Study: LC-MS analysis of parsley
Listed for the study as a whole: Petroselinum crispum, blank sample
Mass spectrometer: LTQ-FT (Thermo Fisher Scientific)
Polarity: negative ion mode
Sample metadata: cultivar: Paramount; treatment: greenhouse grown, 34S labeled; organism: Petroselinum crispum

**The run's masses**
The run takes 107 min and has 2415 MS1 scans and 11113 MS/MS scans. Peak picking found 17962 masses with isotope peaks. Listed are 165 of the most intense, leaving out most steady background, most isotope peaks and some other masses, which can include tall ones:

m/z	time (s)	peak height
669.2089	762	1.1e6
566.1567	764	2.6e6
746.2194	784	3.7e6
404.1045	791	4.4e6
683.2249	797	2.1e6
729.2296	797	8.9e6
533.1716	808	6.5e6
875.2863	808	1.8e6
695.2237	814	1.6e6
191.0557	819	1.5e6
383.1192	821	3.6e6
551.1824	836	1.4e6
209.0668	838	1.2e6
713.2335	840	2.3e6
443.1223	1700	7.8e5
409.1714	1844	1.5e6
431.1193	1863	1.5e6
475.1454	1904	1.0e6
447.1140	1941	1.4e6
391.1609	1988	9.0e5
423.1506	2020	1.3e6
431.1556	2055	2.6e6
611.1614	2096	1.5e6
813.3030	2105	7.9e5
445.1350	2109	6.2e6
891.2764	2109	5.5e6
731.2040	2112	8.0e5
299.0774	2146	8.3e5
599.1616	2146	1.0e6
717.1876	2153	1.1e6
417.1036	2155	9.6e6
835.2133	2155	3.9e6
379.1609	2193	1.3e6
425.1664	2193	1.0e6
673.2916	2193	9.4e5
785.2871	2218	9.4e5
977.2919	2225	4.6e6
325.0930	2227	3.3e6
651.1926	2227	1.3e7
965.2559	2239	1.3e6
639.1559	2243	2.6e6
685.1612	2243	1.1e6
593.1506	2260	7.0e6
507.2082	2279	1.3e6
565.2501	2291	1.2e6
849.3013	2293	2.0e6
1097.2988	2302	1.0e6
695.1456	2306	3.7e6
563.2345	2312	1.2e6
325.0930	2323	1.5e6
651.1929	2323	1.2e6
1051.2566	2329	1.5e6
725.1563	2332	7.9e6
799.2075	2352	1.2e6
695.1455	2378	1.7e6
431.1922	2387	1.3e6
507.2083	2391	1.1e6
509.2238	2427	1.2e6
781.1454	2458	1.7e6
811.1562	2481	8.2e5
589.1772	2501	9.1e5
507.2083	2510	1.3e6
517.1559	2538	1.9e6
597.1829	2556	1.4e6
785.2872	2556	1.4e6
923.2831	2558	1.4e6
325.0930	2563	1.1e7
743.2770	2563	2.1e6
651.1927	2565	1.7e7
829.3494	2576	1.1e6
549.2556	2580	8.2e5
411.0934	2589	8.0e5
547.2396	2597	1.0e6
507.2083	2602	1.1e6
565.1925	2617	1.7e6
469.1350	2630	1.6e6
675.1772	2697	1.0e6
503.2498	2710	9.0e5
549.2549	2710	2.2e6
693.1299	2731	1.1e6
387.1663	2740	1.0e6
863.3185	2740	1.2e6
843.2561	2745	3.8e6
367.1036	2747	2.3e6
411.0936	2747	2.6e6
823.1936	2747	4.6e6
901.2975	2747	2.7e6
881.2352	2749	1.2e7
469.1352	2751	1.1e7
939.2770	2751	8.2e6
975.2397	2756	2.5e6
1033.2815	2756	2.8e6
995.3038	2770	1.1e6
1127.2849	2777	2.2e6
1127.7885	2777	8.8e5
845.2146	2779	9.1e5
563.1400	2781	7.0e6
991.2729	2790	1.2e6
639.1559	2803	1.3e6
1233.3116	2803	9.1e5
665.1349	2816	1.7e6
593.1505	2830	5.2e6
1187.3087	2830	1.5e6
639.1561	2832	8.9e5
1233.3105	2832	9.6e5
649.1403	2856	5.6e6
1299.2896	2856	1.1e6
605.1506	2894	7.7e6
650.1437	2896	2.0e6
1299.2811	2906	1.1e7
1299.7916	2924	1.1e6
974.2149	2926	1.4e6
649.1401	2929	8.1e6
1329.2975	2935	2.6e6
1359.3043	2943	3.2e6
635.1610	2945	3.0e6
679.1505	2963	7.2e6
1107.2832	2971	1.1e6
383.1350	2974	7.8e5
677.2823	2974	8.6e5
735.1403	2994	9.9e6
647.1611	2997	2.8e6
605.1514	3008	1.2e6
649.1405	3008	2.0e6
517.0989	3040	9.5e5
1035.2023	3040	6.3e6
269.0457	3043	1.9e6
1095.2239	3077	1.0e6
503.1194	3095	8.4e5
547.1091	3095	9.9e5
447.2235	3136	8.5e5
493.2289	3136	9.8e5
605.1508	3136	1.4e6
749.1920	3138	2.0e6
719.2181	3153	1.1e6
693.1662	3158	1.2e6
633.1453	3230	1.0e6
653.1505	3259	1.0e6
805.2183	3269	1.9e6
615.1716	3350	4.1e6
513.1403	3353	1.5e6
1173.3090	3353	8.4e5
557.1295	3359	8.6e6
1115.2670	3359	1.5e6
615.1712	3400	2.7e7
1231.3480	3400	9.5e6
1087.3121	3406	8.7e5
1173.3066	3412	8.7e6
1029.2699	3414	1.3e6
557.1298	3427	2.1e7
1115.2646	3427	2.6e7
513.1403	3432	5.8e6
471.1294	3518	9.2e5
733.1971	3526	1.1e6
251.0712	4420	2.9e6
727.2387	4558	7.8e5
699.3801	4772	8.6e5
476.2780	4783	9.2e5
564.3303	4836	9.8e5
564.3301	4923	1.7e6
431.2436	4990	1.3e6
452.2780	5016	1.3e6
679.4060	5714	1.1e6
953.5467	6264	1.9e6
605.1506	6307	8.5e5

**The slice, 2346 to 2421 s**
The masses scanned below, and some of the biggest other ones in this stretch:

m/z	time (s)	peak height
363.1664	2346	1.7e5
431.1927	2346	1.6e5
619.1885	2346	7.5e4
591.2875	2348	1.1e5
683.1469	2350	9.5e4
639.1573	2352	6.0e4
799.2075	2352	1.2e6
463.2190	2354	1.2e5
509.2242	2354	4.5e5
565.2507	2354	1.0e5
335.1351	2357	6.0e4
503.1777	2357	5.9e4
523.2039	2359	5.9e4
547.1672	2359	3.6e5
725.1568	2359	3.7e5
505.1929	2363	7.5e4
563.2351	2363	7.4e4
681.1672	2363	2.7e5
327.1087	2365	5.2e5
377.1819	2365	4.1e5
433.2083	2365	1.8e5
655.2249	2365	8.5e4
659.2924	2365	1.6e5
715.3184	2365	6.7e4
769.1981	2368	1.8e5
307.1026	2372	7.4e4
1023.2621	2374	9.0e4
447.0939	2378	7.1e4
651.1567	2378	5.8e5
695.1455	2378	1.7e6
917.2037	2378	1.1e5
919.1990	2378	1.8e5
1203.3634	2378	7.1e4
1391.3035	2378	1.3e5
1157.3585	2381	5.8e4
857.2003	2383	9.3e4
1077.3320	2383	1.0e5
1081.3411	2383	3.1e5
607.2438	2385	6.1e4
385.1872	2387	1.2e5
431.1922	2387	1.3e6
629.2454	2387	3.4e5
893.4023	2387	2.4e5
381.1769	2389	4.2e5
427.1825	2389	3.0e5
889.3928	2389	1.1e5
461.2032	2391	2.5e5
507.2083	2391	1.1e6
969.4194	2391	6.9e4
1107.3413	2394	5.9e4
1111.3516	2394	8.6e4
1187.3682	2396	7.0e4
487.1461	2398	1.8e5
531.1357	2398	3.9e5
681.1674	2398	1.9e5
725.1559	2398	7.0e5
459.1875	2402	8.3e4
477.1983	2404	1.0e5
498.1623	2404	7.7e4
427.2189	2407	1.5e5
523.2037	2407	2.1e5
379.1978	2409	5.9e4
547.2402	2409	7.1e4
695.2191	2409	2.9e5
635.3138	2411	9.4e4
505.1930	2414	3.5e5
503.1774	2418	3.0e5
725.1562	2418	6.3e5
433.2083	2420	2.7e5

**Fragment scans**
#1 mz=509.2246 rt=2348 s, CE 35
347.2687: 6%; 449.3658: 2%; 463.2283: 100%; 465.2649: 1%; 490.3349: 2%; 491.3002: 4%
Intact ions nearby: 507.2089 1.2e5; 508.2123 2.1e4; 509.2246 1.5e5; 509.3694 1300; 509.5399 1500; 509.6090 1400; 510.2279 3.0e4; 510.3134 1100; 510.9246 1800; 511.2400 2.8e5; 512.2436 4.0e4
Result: Ion formula probably C22H37O13-. A better scan would help confirm this. Some main peaks are unassigned, so the spectrum may be mixed.

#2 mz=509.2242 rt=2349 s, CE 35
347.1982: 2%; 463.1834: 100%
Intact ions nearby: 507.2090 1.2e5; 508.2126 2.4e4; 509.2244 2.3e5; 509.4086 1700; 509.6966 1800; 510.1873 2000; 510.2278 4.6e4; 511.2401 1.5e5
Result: Ion formula probably C22H37O13-. A better scan would help confirm this.
Peak formulas, by exact mass:
m/z 463.1834 C20H31O12- (C2H6O lost)

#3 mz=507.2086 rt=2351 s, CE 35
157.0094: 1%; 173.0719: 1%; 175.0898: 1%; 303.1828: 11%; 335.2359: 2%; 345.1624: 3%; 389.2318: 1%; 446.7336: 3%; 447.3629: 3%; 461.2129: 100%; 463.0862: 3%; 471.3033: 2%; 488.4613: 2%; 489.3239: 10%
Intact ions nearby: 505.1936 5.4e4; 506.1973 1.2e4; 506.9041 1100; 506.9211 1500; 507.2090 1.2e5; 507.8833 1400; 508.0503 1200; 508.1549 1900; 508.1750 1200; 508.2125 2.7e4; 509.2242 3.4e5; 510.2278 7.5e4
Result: Ion formula probably C22H35O13-. A better scan would help confirm this. Some main peaks are unassigned, so the spectrum may be mixed.

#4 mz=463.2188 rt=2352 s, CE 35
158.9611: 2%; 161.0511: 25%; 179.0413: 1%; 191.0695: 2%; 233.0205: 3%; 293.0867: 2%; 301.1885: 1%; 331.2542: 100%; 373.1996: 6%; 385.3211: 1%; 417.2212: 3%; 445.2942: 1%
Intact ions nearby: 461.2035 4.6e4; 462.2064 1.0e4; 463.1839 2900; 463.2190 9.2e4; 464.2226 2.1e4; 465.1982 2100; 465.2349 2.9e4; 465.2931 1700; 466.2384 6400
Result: Ion formula probably C21H35O11-. Another ion of the same compound would help confirm this. Some main peaks are unassigned, so the spectrum may be mixed.

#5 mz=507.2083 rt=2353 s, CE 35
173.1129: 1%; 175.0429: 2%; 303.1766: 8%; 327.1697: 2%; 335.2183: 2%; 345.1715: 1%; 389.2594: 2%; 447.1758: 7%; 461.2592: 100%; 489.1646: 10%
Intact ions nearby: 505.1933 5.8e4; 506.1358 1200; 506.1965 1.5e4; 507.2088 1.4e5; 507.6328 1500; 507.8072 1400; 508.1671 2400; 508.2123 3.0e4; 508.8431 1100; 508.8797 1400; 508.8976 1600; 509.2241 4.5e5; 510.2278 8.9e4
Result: Ion formula probably C22H35O13-. A better scan would help confirm this. Some main peaks are unassigned, so the spectrum may be mixed.

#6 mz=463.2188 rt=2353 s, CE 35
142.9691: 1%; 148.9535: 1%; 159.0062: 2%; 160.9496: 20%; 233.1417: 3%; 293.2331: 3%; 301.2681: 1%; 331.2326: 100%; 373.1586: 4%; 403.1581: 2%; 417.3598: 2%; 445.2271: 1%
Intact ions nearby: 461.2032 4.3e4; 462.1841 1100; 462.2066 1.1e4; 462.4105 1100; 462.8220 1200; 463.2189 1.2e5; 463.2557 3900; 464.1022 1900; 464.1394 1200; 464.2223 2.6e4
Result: Ion formula probably C21H35O11-. Another ion of the same compound would help confirm this. Some main peaks are unassigned, so the spectrum may be mixed.

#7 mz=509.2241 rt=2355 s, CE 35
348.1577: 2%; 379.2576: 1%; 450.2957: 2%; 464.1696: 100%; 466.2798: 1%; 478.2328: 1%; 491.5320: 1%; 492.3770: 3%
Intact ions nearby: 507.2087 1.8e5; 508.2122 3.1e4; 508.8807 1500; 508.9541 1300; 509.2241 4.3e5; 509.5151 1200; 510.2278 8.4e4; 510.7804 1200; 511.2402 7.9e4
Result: Ion formula probably C22H37O13-. A better scan would help confirm this. Some main peaks are unassigned, so the spectrum may be mixed.

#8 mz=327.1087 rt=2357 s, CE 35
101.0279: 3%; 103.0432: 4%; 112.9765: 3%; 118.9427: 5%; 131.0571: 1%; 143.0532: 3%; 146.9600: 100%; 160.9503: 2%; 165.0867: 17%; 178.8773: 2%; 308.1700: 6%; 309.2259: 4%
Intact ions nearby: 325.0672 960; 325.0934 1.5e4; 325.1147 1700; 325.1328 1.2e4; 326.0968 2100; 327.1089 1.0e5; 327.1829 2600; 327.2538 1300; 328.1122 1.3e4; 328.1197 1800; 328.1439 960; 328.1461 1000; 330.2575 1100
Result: Ion formula probably C15H19O8-. A better scan would help confirm this. Some main peaks are unassigned, so the spectrum may be mixed.

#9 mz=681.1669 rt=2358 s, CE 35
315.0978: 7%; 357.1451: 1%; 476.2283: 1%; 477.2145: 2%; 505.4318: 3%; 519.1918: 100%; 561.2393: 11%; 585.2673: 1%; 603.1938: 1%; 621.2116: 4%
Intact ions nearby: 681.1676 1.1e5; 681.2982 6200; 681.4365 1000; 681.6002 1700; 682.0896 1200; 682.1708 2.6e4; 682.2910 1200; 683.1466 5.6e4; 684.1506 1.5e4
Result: Ion formula probably C30H33O18-. A better scan would help confirm this.

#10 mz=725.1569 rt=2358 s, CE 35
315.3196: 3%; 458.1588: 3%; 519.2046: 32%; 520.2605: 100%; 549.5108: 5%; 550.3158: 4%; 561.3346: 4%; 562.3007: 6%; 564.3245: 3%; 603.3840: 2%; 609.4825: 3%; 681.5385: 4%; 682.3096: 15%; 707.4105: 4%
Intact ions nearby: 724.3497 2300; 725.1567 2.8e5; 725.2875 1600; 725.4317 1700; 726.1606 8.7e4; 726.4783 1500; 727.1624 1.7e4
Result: Ion formula probably C31H33O20-. Some main peaks are unassigned, so the spectrum may be mixed.

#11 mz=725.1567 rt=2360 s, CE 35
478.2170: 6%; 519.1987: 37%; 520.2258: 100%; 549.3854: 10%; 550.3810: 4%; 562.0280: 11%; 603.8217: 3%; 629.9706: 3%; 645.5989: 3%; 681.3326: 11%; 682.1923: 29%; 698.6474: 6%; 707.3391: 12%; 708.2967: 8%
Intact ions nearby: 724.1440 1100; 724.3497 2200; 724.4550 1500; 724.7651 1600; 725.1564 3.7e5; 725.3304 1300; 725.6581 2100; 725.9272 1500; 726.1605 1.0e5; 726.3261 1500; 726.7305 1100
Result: Ion formula probably C31H33O20-. A better scan would help confirm this. Some main peaks are unassigned, so the spectrum may be mixed.

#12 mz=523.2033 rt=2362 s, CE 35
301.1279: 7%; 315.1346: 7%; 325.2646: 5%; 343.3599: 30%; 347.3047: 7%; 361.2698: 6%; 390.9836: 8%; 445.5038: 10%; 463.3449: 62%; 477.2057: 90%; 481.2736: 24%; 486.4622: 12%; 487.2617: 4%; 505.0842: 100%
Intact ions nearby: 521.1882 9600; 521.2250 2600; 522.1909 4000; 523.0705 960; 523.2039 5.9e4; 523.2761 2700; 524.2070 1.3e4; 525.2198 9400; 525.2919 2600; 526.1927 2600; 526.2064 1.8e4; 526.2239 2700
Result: Ion formula probably C22H35O14-. Some main peaks are unassigned, so the spectrum may be mixed.

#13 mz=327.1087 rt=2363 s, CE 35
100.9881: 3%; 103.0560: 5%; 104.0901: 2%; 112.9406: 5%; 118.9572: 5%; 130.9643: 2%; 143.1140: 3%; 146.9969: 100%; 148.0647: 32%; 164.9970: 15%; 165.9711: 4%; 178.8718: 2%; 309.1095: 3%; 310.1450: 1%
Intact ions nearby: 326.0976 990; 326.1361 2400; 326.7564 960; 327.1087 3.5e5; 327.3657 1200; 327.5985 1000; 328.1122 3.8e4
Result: Ion formula probably C15H19O8-. A better scan would help confirm this. Some main peaks are unassigned, so the spectrum may be mixed.

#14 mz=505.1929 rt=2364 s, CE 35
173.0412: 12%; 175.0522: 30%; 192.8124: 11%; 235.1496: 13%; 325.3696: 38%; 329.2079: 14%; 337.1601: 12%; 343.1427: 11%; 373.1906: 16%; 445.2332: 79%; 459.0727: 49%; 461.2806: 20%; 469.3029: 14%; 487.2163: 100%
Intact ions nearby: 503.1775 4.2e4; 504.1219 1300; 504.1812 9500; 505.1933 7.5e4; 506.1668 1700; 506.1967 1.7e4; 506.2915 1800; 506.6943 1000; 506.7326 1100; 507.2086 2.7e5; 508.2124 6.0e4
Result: Ion formula probably C22H33O13-. A better scan would help confirm this. Some main peaks are unassigned, so the spectrum may be mixed.

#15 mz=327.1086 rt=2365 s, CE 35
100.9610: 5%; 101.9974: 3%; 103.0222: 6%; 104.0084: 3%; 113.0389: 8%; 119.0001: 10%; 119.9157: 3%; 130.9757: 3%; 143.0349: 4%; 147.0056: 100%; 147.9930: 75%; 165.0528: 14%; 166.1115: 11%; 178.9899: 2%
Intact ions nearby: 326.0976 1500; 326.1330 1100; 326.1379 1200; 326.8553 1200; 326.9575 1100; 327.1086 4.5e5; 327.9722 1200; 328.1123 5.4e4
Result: Ion formula probably C15H19O8-. A better scan would help confirm this. Some main peaks are unassigned, so the spectrum may be mixed.

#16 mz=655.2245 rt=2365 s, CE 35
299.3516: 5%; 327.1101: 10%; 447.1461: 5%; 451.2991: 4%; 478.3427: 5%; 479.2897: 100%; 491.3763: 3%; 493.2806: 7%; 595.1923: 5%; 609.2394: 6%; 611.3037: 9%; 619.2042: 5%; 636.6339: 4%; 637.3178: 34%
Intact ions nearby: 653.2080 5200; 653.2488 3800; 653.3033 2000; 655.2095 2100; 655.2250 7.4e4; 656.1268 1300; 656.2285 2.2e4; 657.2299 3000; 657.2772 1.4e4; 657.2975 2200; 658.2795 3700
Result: Ion formula probably C30H39O16-. A better scan would help confirm this. Some main peaks are unassigned, so the spectrum may be mixed.

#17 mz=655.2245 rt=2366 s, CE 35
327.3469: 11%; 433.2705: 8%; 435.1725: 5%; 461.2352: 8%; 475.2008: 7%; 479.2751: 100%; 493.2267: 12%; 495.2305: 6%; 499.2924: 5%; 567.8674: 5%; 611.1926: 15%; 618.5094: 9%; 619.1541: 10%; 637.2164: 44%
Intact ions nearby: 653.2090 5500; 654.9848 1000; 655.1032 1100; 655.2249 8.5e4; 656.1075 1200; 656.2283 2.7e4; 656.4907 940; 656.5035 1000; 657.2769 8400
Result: Ion formula probably C30H39O16-. Some main peaks are unassigned, so the spectrum may be mixed.

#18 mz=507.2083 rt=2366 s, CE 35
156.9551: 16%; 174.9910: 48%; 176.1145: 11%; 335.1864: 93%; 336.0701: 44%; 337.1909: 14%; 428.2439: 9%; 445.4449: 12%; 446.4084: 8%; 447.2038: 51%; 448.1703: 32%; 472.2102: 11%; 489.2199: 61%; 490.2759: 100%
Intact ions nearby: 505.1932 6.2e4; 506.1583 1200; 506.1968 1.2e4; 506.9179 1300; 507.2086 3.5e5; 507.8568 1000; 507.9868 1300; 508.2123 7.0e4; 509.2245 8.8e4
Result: Ion formula probably C22H35O13-. A better scan would help confirm this. Some main peaks are unassigned, so the spectrum may be mixed.

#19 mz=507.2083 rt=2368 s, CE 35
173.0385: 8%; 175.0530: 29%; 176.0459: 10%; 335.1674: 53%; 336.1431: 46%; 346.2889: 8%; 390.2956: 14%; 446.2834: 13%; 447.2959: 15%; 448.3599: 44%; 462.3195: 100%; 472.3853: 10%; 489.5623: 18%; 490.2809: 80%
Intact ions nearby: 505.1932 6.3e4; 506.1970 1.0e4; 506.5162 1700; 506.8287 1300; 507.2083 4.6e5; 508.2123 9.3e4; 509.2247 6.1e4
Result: Ion formula probably C22H35O13-. A better scan would help confirm this. Some main peaks are unassigned, so the spectrum may be mixed.

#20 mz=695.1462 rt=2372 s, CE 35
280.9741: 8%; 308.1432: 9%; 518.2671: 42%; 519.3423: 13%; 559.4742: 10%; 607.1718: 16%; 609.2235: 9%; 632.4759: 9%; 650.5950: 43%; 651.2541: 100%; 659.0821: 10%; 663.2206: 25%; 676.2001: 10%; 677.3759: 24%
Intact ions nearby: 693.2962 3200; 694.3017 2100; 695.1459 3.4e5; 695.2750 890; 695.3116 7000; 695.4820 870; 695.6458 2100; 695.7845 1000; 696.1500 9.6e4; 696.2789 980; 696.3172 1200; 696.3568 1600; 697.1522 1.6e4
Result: Ion formula probably C30H31O19-. A better scan would help confirm this. Some main peaks are unassigned, so the spectrum may be mixed.

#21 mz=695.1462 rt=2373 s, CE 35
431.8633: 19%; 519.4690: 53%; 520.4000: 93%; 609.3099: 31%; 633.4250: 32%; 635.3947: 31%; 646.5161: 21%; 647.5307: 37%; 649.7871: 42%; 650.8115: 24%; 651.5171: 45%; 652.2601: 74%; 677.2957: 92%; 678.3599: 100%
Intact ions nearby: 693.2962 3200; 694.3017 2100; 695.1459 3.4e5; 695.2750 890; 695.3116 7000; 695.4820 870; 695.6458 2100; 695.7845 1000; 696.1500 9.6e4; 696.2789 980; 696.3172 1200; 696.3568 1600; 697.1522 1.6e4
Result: Ion formula probably C30H31O19-. A better scan would help confirm this. Some main peaks are unassigned, so the spectrum may be mixed.

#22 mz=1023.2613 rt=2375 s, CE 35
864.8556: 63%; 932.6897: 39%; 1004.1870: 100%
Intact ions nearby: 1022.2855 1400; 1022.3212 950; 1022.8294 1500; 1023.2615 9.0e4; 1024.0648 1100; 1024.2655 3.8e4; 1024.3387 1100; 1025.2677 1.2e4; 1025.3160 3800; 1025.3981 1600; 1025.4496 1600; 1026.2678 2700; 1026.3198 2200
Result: Ion formula probably C45H51O27-. Some main peaks are unassigned, so the spectrum may be mixed.

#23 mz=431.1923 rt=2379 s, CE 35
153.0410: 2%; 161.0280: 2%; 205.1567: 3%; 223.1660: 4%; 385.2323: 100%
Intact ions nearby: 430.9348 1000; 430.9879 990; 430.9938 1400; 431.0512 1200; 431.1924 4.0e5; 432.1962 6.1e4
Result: Ion formula probably C20H31O10-. A better scan would help confirm this. Some main peaks are unassigned, so the spectrum may be mixed.

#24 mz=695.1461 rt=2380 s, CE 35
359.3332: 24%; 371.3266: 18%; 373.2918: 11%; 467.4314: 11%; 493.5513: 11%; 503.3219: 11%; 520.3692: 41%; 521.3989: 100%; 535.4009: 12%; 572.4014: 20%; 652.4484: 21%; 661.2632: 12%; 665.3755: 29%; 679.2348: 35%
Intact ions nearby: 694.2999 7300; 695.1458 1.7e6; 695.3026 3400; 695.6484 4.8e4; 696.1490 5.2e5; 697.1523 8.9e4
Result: Ion formula probably C30H31O19-. Some main peaks are unassigned, so the spectrum may be mixed.

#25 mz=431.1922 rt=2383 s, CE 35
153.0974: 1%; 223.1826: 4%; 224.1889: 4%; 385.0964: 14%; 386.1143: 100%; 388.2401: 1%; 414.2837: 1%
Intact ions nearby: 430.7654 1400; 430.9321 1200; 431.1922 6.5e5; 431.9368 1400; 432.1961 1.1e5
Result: Ion formula probably C20H31O10-. A better scan would help confirm this. Some main peaks are unassigned, so the spectrum may be mixed.

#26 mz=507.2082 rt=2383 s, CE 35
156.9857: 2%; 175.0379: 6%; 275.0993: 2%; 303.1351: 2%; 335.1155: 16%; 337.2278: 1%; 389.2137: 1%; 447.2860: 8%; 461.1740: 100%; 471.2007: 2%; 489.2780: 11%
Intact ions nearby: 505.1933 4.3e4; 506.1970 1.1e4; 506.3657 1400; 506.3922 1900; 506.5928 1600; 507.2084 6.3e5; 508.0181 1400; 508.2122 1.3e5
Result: Ion formula probably C22H35O13-. Another ion of the same compound would help confirm this. Some main peaks are unassigned, so the spectrum may be mixed.

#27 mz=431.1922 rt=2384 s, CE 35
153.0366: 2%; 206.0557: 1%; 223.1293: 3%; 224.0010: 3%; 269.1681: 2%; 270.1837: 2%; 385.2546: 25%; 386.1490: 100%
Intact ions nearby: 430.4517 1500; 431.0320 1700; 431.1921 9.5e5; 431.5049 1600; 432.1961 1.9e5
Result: Ion formula probably C20H31O10-. A better scan would help confirm this. Some main peaks are unassigned, so the spectrum may be mixed.

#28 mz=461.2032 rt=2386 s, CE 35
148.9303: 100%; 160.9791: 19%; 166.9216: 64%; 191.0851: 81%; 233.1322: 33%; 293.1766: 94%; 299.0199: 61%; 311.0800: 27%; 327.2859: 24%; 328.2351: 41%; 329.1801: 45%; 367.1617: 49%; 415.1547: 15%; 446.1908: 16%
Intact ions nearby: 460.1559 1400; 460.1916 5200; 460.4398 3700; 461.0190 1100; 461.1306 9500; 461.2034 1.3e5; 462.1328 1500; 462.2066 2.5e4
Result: Ion formula probably C21H33O11-. A better scan would help confirm this. Some main peaks are unassigned, so the spectrum may be mixed.

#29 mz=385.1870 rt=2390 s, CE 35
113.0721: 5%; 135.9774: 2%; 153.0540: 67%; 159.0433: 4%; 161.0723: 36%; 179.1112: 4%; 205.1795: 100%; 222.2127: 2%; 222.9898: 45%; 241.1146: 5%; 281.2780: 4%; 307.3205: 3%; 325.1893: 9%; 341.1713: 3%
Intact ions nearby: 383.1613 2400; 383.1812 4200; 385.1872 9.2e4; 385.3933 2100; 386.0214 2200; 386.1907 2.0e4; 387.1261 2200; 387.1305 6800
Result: Ion formula probably C19H29O8-. Another ion of the same compound would help confirm this. Some main peaks are unassigned, so the spectrum may be mixed.

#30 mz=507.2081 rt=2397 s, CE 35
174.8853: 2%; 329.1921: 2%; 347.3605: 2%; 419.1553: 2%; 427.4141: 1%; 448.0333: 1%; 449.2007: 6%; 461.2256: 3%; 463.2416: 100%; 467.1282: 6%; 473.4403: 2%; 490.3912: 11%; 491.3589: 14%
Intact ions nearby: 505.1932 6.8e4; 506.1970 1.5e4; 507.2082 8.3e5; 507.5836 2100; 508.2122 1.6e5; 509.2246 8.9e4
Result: Ion formula probably C22H35O13-. Another ion of the same compound would help confirm this. Some main peaks are unassigned, so the spectrum may be mixed.

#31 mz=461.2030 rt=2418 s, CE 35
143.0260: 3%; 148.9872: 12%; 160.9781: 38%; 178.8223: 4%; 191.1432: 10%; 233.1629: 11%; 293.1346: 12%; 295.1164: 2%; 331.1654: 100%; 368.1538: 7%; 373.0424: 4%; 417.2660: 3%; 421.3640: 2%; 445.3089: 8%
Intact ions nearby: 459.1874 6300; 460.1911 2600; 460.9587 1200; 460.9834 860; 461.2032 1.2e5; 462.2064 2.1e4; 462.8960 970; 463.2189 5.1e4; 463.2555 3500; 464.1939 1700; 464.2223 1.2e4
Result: Ion formula probably C21H33O11-. A better scan would help confirm this. Some main peaks are unassigned, so the spectrum may be mixed.

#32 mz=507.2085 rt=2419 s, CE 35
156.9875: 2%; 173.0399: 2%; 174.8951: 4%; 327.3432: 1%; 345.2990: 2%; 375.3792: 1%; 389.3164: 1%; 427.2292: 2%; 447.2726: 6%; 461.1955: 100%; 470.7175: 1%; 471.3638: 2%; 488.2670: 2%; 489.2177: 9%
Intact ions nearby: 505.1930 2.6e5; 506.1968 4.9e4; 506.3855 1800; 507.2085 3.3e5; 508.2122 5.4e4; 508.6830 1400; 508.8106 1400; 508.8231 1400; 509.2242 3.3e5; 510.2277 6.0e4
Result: Ion formula probably C22H35O13-. Another ion of the same compound would help confirm this.

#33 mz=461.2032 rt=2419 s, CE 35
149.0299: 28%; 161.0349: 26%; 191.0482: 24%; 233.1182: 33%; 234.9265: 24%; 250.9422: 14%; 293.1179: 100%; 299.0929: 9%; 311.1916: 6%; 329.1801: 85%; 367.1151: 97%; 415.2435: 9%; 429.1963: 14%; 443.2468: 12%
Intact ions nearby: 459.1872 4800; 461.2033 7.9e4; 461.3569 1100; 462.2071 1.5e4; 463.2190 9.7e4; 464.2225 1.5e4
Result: Ion formula probably C21H33O11-. A better scan would help confirm this. Some main peaks are unassigned, so the spectrum may be mixed.

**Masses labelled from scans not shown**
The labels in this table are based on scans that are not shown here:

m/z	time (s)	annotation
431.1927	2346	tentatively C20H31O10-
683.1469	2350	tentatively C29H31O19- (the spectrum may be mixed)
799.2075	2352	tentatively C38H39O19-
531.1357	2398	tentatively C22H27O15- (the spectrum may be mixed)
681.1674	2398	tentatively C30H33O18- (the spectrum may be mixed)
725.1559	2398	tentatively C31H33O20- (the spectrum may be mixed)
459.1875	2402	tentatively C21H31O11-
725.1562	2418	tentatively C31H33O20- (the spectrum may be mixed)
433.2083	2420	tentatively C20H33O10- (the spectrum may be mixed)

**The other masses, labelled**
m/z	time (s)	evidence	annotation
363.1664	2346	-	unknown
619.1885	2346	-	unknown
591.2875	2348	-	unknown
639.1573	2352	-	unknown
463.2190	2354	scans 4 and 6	tentatively C21H35O11- (the spectrum may be mixed)
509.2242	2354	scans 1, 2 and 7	tentatively C22H37O13- (the spectrum may be mixed)
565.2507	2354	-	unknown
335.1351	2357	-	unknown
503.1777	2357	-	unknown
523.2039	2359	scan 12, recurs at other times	tentatively C22H35O14- (the spectrum may be mixed) (perhaps background, or a peak's tail)
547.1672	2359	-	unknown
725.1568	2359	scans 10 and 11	tentatively C31H33O20- (the spectrum may be mixed)
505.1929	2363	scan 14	tentatively C22H33O13- (the spectrum may be mixed)
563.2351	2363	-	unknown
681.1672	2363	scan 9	tentatively C30H33O18-
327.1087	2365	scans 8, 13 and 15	tentatively C15H19O8- (the spectrum may be mixed)
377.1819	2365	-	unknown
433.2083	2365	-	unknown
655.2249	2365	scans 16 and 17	tentatively C30H39O16- (the spectrum may be mixed)
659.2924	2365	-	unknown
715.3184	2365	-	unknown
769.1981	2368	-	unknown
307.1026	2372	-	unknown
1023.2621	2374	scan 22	tentatively C45H51O27- (the spectrum may be mixed)
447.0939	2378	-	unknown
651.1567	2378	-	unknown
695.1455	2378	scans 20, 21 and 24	tentatively C30H31O19- (the spectrum may be mixed)
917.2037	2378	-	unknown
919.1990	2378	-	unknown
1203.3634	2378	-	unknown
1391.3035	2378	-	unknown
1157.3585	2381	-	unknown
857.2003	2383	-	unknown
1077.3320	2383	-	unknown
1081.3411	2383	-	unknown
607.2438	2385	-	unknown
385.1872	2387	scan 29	tentatively C19H29O8- (the spectrum may be mixed)
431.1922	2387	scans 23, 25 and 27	tentatively C20H31O10- (the spectrum may be mixed)
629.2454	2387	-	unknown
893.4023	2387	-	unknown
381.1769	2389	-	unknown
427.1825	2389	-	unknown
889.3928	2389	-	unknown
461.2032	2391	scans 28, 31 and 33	tentatively C21H33O11- (the spectrum may be mixed)
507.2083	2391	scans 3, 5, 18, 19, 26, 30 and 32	tentatively C22H35O13- (the spectrum may be mixed)
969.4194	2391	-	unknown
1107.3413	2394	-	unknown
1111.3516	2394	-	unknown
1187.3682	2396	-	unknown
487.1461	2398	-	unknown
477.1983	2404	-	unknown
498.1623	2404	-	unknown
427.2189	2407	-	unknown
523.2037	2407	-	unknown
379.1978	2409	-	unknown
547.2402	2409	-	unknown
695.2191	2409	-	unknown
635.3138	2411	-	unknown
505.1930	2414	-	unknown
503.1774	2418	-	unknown